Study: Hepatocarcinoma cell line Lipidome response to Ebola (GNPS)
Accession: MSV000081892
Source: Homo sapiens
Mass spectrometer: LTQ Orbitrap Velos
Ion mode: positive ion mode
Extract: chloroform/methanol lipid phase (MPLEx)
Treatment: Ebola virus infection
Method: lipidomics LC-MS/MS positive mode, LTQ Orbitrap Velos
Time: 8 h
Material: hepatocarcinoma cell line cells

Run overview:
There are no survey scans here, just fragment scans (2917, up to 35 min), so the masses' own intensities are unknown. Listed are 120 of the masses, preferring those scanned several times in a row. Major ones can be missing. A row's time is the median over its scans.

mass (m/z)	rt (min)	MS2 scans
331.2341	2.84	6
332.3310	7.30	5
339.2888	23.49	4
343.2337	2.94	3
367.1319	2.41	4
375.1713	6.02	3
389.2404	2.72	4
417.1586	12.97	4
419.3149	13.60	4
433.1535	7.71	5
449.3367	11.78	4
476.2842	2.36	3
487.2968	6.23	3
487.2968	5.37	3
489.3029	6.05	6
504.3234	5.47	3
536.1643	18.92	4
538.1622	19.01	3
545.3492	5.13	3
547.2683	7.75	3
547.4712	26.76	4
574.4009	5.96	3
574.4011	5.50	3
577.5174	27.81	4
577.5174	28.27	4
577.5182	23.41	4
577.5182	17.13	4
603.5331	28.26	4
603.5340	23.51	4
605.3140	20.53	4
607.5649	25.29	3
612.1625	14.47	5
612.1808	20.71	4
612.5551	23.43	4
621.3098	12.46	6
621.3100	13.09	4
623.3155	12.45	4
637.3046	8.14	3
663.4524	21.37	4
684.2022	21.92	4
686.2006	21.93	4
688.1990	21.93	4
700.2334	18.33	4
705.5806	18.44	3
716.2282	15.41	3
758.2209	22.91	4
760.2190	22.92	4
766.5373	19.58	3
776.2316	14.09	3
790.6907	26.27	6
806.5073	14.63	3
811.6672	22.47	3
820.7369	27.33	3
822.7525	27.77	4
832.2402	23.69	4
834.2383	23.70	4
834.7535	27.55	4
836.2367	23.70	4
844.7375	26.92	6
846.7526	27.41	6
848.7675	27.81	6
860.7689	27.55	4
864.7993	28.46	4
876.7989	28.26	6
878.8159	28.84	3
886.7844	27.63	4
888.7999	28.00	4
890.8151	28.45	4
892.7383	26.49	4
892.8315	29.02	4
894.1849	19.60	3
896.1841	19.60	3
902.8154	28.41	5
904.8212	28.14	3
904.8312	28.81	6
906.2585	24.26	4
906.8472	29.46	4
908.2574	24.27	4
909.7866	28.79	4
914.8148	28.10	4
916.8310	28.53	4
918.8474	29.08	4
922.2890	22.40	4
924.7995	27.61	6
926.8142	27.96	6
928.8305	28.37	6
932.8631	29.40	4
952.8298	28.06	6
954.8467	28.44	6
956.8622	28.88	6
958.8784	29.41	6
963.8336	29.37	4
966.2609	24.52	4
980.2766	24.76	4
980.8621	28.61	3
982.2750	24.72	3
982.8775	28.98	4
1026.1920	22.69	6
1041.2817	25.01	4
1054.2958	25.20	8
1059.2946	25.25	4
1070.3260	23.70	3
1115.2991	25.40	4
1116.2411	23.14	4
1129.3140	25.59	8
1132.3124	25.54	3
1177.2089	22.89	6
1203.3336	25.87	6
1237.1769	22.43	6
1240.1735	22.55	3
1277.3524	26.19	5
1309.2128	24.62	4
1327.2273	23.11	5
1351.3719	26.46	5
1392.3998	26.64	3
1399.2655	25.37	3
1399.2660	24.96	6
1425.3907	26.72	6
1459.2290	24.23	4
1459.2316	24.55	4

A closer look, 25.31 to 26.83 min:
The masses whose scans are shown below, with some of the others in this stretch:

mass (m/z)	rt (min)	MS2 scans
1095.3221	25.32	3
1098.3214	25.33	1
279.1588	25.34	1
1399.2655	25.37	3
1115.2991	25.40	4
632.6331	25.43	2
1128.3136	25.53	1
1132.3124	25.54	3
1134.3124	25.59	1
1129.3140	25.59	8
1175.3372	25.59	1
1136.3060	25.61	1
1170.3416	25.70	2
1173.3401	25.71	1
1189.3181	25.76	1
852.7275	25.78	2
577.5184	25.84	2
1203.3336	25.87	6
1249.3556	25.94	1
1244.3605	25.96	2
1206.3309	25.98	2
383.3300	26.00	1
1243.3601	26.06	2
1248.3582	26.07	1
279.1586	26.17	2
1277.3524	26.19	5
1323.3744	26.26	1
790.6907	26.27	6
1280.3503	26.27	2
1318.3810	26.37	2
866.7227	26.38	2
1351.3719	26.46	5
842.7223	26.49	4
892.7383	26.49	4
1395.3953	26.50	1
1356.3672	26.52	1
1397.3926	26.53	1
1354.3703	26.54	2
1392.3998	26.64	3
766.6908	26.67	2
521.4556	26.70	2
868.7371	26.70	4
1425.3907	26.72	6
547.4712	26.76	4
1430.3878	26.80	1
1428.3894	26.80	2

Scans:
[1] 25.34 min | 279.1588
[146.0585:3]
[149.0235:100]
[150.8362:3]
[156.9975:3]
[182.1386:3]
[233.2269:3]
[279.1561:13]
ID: C16H23O4+; most likely C16H22O4 as [M+H]+. No structure assigned. Likely class: Benzene and substituted derivatives.
Candidates for C16H22O4 [M+H]+, with the chance of each: Dibutyl phthalate, CCCCOC(=O)c1ccccc1C(=O)OCCCC, p=0.29 | Diisobutyl phthalate, CC(C)COC(=O)c1ccccc1C(=O)OCC(C)C, p=0.08 | Octyl hydrogen phthalate, CCCCCCCCOC(=O)c1ccccc1C(=O)O, p=0.07 | something else, p=0.56
Assigned peaks: 149.0235: C8H5O3+ | 279.1561: C16H23O4+ (precursor)

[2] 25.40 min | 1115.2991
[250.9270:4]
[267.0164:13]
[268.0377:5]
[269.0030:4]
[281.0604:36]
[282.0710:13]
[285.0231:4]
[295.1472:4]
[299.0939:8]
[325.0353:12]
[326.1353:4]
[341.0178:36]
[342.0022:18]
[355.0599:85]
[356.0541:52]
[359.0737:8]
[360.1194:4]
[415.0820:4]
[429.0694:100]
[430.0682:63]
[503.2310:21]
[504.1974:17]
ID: Likely siloxane background ion. This scan alone may not settle the call.

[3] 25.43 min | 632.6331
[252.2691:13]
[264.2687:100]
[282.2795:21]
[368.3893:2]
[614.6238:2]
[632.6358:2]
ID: [M+H-H2O]+ of Cer 18:1;O2/24:0, C42H83NO3 (rule-based lipid annotation).
Assigned peaks: 252.2691: C17H34N+ | 264.2687: C18H34N+ | 282.2795: C18H36NO+ | 632.6358: C42H82NO2+ (precursor)

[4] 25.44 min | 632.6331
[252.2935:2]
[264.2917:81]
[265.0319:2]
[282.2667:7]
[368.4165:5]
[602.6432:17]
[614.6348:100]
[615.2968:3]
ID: Likely inorganic or metal-containing ion.

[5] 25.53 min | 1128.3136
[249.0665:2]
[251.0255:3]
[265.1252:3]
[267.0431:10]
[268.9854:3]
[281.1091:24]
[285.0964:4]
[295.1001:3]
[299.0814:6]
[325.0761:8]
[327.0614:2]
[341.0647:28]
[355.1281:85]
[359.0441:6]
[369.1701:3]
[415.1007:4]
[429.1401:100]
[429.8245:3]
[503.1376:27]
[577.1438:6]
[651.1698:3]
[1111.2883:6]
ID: Likely siloxane background ion. This scan alone may not settle the call.

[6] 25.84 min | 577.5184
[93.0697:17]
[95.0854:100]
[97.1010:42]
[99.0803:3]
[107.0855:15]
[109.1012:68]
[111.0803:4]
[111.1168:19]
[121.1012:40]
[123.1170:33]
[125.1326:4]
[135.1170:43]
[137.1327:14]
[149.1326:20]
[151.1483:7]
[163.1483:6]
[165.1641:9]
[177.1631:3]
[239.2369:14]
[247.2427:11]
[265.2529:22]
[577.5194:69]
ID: Ion formula C37H69O4+; adduct and structure open.
Assigned peaks: 93.0697: C7H9+ | 95.0854: C7H11+ | 97.1010: C7H13+ | 107.0855: C8H11+ | 109.1012: C8H13+ | 111.1168: C8H15+ | 121.1012: C9H13+ | 123.1170: C9H15+ | 135.1170: C10H15+ | 137.1327: C10H17+ | 149.1326: C11H17+ | 151.1483: C11H19+ | 163.1483: C12H19+ | 165.1641: C12H21+ | 239.2369: C16H31O+ | 247.2427: C18H31+ | 265.2529: C18H33O+ | 577.5194: C37H69O4+ (precursor)

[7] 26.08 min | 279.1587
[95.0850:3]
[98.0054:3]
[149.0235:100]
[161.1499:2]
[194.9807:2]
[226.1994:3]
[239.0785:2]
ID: C16H23O4+; most likely C16H22O4 as [M+H]+. No structure assigned. Likely class: Benzene and substituted derivatives.
Candidates for C16H22O4 [M+H]+, with the chance of each: Dibutyl phthalate, CCCCOC(=O)c1ccccc1C(=O)OCCCC, p=0.46 | Diisobutyl phthalate, CC(C)COC(=O)c1ccccc1C(=O)OCC(C)C, p=0.06 | Octyl hydrogen phthalate, CCCCCCCCOC(=O)c1ccccc1C(=O)O, p=0.05 | something else, p=0.43
Assigned peaks: 149.0235: C8H5O3+

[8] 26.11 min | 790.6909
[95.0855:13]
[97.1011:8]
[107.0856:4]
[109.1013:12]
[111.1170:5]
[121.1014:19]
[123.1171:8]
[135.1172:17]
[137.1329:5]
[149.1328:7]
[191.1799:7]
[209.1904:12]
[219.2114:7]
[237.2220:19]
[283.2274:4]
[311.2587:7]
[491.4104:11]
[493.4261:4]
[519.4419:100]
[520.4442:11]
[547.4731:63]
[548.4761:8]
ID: [M+NH4]+ of TG 46:3, C49H88O6 (rule-based lipid annotation).
Assigned peaks: 95.0855: C7H11+ | 97.1011: C7H13+ | 107.0856: C8H11+ | 109.1013: C8H13+ | 111.1170: C8H15+ | 121.1014: C9H13+ | 123.1171: C9H15+ | 135.1172: C10H15+ | 137.1329: C10H17+ | 149.1328: C11H17+ | 191.1799: C14H23+ | 209.1904: C14H25O+ | 219.2114: C16H27+ | 237.2220: C16H29O+ | 311.2587: C19H35O3+ | 491.4104: C31H55O4+ | 493.4261: C31H57O4+ | 519.4419: C33H59O4+ | 547.4731: C35H63O4+

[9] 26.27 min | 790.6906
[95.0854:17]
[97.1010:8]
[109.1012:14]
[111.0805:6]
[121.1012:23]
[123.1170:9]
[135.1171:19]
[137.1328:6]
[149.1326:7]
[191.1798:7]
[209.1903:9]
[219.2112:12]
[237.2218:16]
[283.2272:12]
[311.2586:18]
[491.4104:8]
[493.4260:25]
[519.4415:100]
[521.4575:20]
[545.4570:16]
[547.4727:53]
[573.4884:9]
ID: [M+NH4]+ of TG 46:3, C49H88O6 (rule-based lipid annotation).
Assigned peaks: 95.0854: C7H11+ | 97.1010: C7H13+ | 109.1012: C8H13+ | 111.0805: C7H11O+ | 121.1012: C9H13+ | 123.1170: C9H15+ | 135.1171: C10H15+ | 137.1328: C10H17+ | 149.1326: C11H17+ | 191.1798: C14H23+ | 209.1903: C14H25O+ | 219.2112: C16H27+ | 237.2218: C16H29O+ | 283.2272: C17H31O3+ | 311.2586: C19H35O3+ | 491.4104: C31H55O4+ | 493.4260: C31H57O4+ | 519.4415: C33H59O4+ | 521.4575: C33H61O4+ | 545.4570: C35H61O4+ | 547.4727: C35H63O4+ | 573.4884: C37H65O4+

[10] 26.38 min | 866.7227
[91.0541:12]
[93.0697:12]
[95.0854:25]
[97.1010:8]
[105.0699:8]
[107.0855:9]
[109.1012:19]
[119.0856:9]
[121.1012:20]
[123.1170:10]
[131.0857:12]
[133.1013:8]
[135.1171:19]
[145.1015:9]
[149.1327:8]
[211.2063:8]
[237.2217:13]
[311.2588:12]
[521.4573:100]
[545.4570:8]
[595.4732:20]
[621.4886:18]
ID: Lipid: TG 52:7 (C55H92O6, [M+NH4]+).
Assigned peaks: 91.0541: C7H7+ | 93.0697: C7H9+ | 95.0854: C7H11+ | 97.1010: C7H13+ | 105.0699: C8H9+ | 107.0855: C8H11+ | 109.1012: C8H13+ | 119.0856: C9H11+ | 121.1012: C9H13+ | 123.1170: C9H15+ | 131.0857: C10H11+ | 133.1013: C10H13+ | 135.1171: C10H15+ | 145.1015: C11H13+ | 149.1327: C11H17+ | 211.2063: C14H27O+ | 237.2217: C16H29O+ | 311.2588: C19H35O3+ | 521.4573: C33H61O4+ | 545.4570: C35H61O4+ | 595.4732: C39H63O4+ | 621.4886: C41H65O4+

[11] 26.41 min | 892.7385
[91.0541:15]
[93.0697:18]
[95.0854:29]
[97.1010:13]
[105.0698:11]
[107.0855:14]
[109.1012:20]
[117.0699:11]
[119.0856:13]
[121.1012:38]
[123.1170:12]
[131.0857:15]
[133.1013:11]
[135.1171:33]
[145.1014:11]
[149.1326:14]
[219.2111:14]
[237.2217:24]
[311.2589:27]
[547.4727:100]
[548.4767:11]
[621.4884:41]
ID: Level 3: TG 54:8 | C57H94O6 | [M+NH4]+.
Assigned peaks: 91.0541: C7H7+ | 93.0697: C7H9+ | 95.0854: C7H11+ | 97.1010: C7H13+ | 105.0698: C8H9+ | 107.0855: C8H11+ | 109.1012: C8H13+ | 117.0699: C9H9+ | 119.0856: C9H11+ | 121.1012: C9H13+ | 123.1170: C9H15+ | 131.0857: C10H11+ | 133.1013: C10H13+ | 135.1171: C10H15+ | 145.1014: C11H13+ | 149.1326: C11H17+ | 219.2111: C16H27+ | 237.2217: C16H29O+ | 311.2589: C19H35O3+ | 547.4727: C35H63O4+ | 621.4884: C41H65O4+

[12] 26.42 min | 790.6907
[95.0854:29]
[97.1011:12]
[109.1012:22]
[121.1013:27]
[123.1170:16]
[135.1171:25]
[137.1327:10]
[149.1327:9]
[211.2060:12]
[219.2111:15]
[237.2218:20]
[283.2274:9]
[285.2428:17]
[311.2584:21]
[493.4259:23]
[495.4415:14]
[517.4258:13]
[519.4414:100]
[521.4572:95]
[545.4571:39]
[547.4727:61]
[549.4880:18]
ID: triacylglycerol; TG 46:3; C49H88O6; [M+NH4]+.
Assigned peaks: 95.0854: C7H11+ | 97.1011: C7H13+ | 109.1012: C8H13+ | 121.1013: C9H13+ | 123.1170: C9H15+ | 135.1171: C10H15+ | 137.1327: C10H17+ | 149.1327: C11H17+ | 211.2060: C14H27O+ | 219.2111: C16H27+ | 237.2218: C16H29O+ | 283.2274: C17H31O3+ | 285.2428: C17H33O3+ | 311.2584: C19H35O3+ | 493.4259: C31H57O4+ | 495.4415: C31H59O4+ | 517.4258: C33H57O4+ | 519.4414: C33H59O4+ | 521.4572: C33H61O4+ | 545.4571: C35H61O4+ | 547.4727: C35H63O4+ | 549.4880: C35H65O4+

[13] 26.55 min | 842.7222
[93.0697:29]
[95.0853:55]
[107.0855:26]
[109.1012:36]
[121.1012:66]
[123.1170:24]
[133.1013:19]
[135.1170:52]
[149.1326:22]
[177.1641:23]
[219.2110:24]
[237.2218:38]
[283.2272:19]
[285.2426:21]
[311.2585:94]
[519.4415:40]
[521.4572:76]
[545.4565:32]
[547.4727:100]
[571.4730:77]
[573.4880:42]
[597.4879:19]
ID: Lipid: TG 50:5 (C53H92O6, [M+NH4]+).
Assigned peaks: 93.0697: C7H9+ | 95.0853: C7H11+ | 107.0855: C8H11+ | 109.1012: C8H13+ | 121.1012: C9H13+ | 123.1170: C9H15+ | 133.1013: C10H13+ | 135.1170: C10H15+ | 149.1326: C11H17+ | 177.1641: C13H21+ | 219.2110: C16H27+ | 237.2218: C16H29O+ | 283.2272: C17H31O3+ | 285.2426: C17H33O3+ | 311.2585: C19H35O3+ | 519.4415: C33H59O4+ | 521.4572: C33H61O4+ | 545.4565: C35H61O4+ | 547.4727: C35H63O4+ | 571.4730: C37H63O4+ | 573.4880: C37H65O4+ | 597.4879: C39H65O4+

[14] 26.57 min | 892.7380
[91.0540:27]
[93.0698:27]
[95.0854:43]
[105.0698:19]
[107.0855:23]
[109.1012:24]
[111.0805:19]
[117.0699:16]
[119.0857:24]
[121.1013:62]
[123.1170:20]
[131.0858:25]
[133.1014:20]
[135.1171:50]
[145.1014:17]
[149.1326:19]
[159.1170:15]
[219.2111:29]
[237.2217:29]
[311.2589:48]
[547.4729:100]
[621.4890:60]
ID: Level 3: TG 54:8 | C57H94O6 | [M+NH4]+.
Assigned peaks: 91.0540: C7H7+ | 93.0698: C7H9+ | 95.0854: C7H11+ | 105.0698: C8H9+ | 107.0855: C8H11+ | 109.1012: C8H13+ | 111.0805: C7H11O+ | 117.0699: C9H9+ | 119.0857: C9H11+ | 121.1013: C9H13+ | 123.1170: C9H15+ | 131.0858: C10H11+ | 133.1014: C10H13+ | 135.1171: C10H15+ | 145.1014: C11H13+ | 149.1326: C11H17+ | 159.1170: C12H15+ | 219.2111: C16H27+ | 237.2217: C16H29O+ | 311.2589: C19H35O3+ | 547.4729: C35H63O4+ | 621.4890: C41H65O4+

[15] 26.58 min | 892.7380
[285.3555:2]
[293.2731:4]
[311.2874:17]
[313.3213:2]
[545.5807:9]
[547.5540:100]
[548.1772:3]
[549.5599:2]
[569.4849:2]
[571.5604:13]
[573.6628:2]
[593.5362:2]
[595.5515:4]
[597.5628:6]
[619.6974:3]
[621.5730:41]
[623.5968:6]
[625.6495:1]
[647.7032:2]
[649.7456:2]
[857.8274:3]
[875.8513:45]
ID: Best ion formula, uncertain: C57H98NO6+.

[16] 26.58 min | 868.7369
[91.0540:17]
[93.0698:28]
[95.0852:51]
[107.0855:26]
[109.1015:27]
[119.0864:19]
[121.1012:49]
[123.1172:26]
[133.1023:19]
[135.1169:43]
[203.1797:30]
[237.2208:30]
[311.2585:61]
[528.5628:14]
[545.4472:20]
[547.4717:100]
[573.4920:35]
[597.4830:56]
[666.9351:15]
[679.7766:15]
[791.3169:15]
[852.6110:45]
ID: Best ion formula, uncertain: C55H98NO6+.
Assigned peaks: 91.0540: C7H7+ | 93.0698: C7H9+ | 95.0852: C7H11+ | 107.0855: C8H11+ | 109.1015: C8H13+ | 119.0864: C9H11+ | 121.1012: C9H13+ | 123.1172: C9H15+ | 135.1169: C10H15+ | 203.1797: C15H23+ | 237.2208: C16H29O+ | 311.2585: C19H35O3+ | 547.4717: C35H63O4+

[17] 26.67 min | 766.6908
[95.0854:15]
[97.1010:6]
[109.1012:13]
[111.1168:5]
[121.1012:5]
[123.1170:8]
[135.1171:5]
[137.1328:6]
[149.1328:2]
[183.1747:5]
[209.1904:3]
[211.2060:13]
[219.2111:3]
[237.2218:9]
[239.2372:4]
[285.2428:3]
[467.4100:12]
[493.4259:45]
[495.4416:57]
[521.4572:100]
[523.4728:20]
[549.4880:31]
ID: Level 3: TG 44:1 | C47H88O6 | [M+NH4]+.
Assigned peaks: 95.0854: C7H11+ | 97.1010: C7H13+ | 109.1012: C8H13+ | 111.1168: C8H15+ | 121.1012: C9H13+ | 123.1170: C9H15+ | 135.1171: C10H15+ | 137.1328: C10H17+ | 183.1747: C12H23O+ | 211.2060: C14H27O+ | 237.2218: C16H29O+ | 467.4100: C29H55O4+ | 493.4259: C31H57O4+ | 495.4416: C31H59O4+ | 521.4572: C33H61O4+ | 523.4728: C33H63O4+ | 549.4880: C35H65O4+

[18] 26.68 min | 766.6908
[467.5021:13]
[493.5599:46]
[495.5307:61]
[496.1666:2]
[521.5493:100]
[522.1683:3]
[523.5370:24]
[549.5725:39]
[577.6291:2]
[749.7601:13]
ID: Best ion formula, uncertain: C47H92NO6+. This scan alone may not settle the call.

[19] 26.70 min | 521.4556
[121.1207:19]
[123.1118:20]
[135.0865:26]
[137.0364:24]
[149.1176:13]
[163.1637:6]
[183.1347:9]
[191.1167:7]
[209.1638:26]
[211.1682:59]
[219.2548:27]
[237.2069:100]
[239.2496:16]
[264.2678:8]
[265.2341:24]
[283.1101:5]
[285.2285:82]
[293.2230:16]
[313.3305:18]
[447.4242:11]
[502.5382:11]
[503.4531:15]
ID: Ion formula C33H61O4+; adduct and structure open. This scan alone may not settle the call. Some main peaks are unassigned, so the spectrum may be mixed.

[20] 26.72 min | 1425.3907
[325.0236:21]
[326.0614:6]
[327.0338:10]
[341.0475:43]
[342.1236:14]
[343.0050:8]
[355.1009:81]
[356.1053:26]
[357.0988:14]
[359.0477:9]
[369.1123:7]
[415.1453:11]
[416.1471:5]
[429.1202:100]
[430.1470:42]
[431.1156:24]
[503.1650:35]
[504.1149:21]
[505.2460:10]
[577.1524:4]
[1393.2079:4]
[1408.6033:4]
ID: Likely siloxane background ion. This scan alone may not settle the call.

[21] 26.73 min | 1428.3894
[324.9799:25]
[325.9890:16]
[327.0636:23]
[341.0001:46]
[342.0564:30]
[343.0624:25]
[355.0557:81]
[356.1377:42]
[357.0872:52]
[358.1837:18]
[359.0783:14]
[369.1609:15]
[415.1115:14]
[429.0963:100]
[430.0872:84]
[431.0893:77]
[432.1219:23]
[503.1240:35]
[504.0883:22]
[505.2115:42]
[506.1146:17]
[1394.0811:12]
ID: Likely siloxane background ion. This scan alone may not settle the call.

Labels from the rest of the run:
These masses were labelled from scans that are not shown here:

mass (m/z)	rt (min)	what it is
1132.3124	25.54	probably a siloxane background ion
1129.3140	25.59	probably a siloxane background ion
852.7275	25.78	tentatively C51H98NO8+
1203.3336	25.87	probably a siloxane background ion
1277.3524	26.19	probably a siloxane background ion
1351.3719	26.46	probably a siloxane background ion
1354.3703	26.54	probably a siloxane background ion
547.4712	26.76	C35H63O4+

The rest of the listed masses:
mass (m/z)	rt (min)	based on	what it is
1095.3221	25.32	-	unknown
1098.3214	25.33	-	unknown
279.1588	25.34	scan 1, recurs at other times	probably C16H22O4 [M+H]+ (perhaps background, or a peak's tail)
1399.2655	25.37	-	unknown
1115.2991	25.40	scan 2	probably a siloxane background ion
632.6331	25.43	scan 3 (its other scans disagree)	Cer 18:1;O2/24:0, C42H83NO3 [M+H-H2O]+
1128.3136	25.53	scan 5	probably a siloxane background ion
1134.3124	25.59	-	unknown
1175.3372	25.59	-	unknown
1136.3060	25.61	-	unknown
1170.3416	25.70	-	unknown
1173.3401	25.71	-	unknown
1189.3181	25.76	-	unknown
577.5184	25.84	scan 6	C37H69O4+
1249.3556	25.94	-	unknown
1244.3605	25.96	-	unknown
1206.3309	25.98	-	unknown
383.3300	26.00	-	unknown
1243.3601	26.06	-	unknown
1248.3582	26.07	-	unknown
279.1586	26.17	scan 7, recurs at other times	probably C16H22O4 [M+H]+ (perhaps background, or a peak's tail)
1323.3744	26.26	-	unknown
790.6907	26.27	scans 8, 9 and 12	TG 46:3, C49H88O6 [M+NH4]+
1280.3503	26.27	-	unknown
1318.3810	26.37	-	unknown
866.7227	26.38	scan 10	TG 52:7, C55H92O6 [M+NH4]+
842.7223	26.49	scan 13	TG 50:5, C53H92O6 [M+NH4]+
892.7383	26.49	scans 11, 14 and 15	TG 54:8, C57H94O6 [M+NH4]+
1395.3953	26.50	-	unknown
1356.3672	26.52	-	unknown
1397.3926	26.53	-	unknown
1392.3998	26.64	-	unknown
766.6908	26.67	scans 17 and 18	TG 44:1, C47H88O6 [M+NH4]+
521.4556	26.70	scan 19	probably C33H61O4+ (the spectrum may be mixed)
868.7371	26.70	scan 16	tentatively C55H98NO6+
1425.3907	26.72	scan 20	probably a siloxane background ion
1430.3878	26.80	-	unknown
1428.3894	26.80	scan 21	probably a siloxane background ion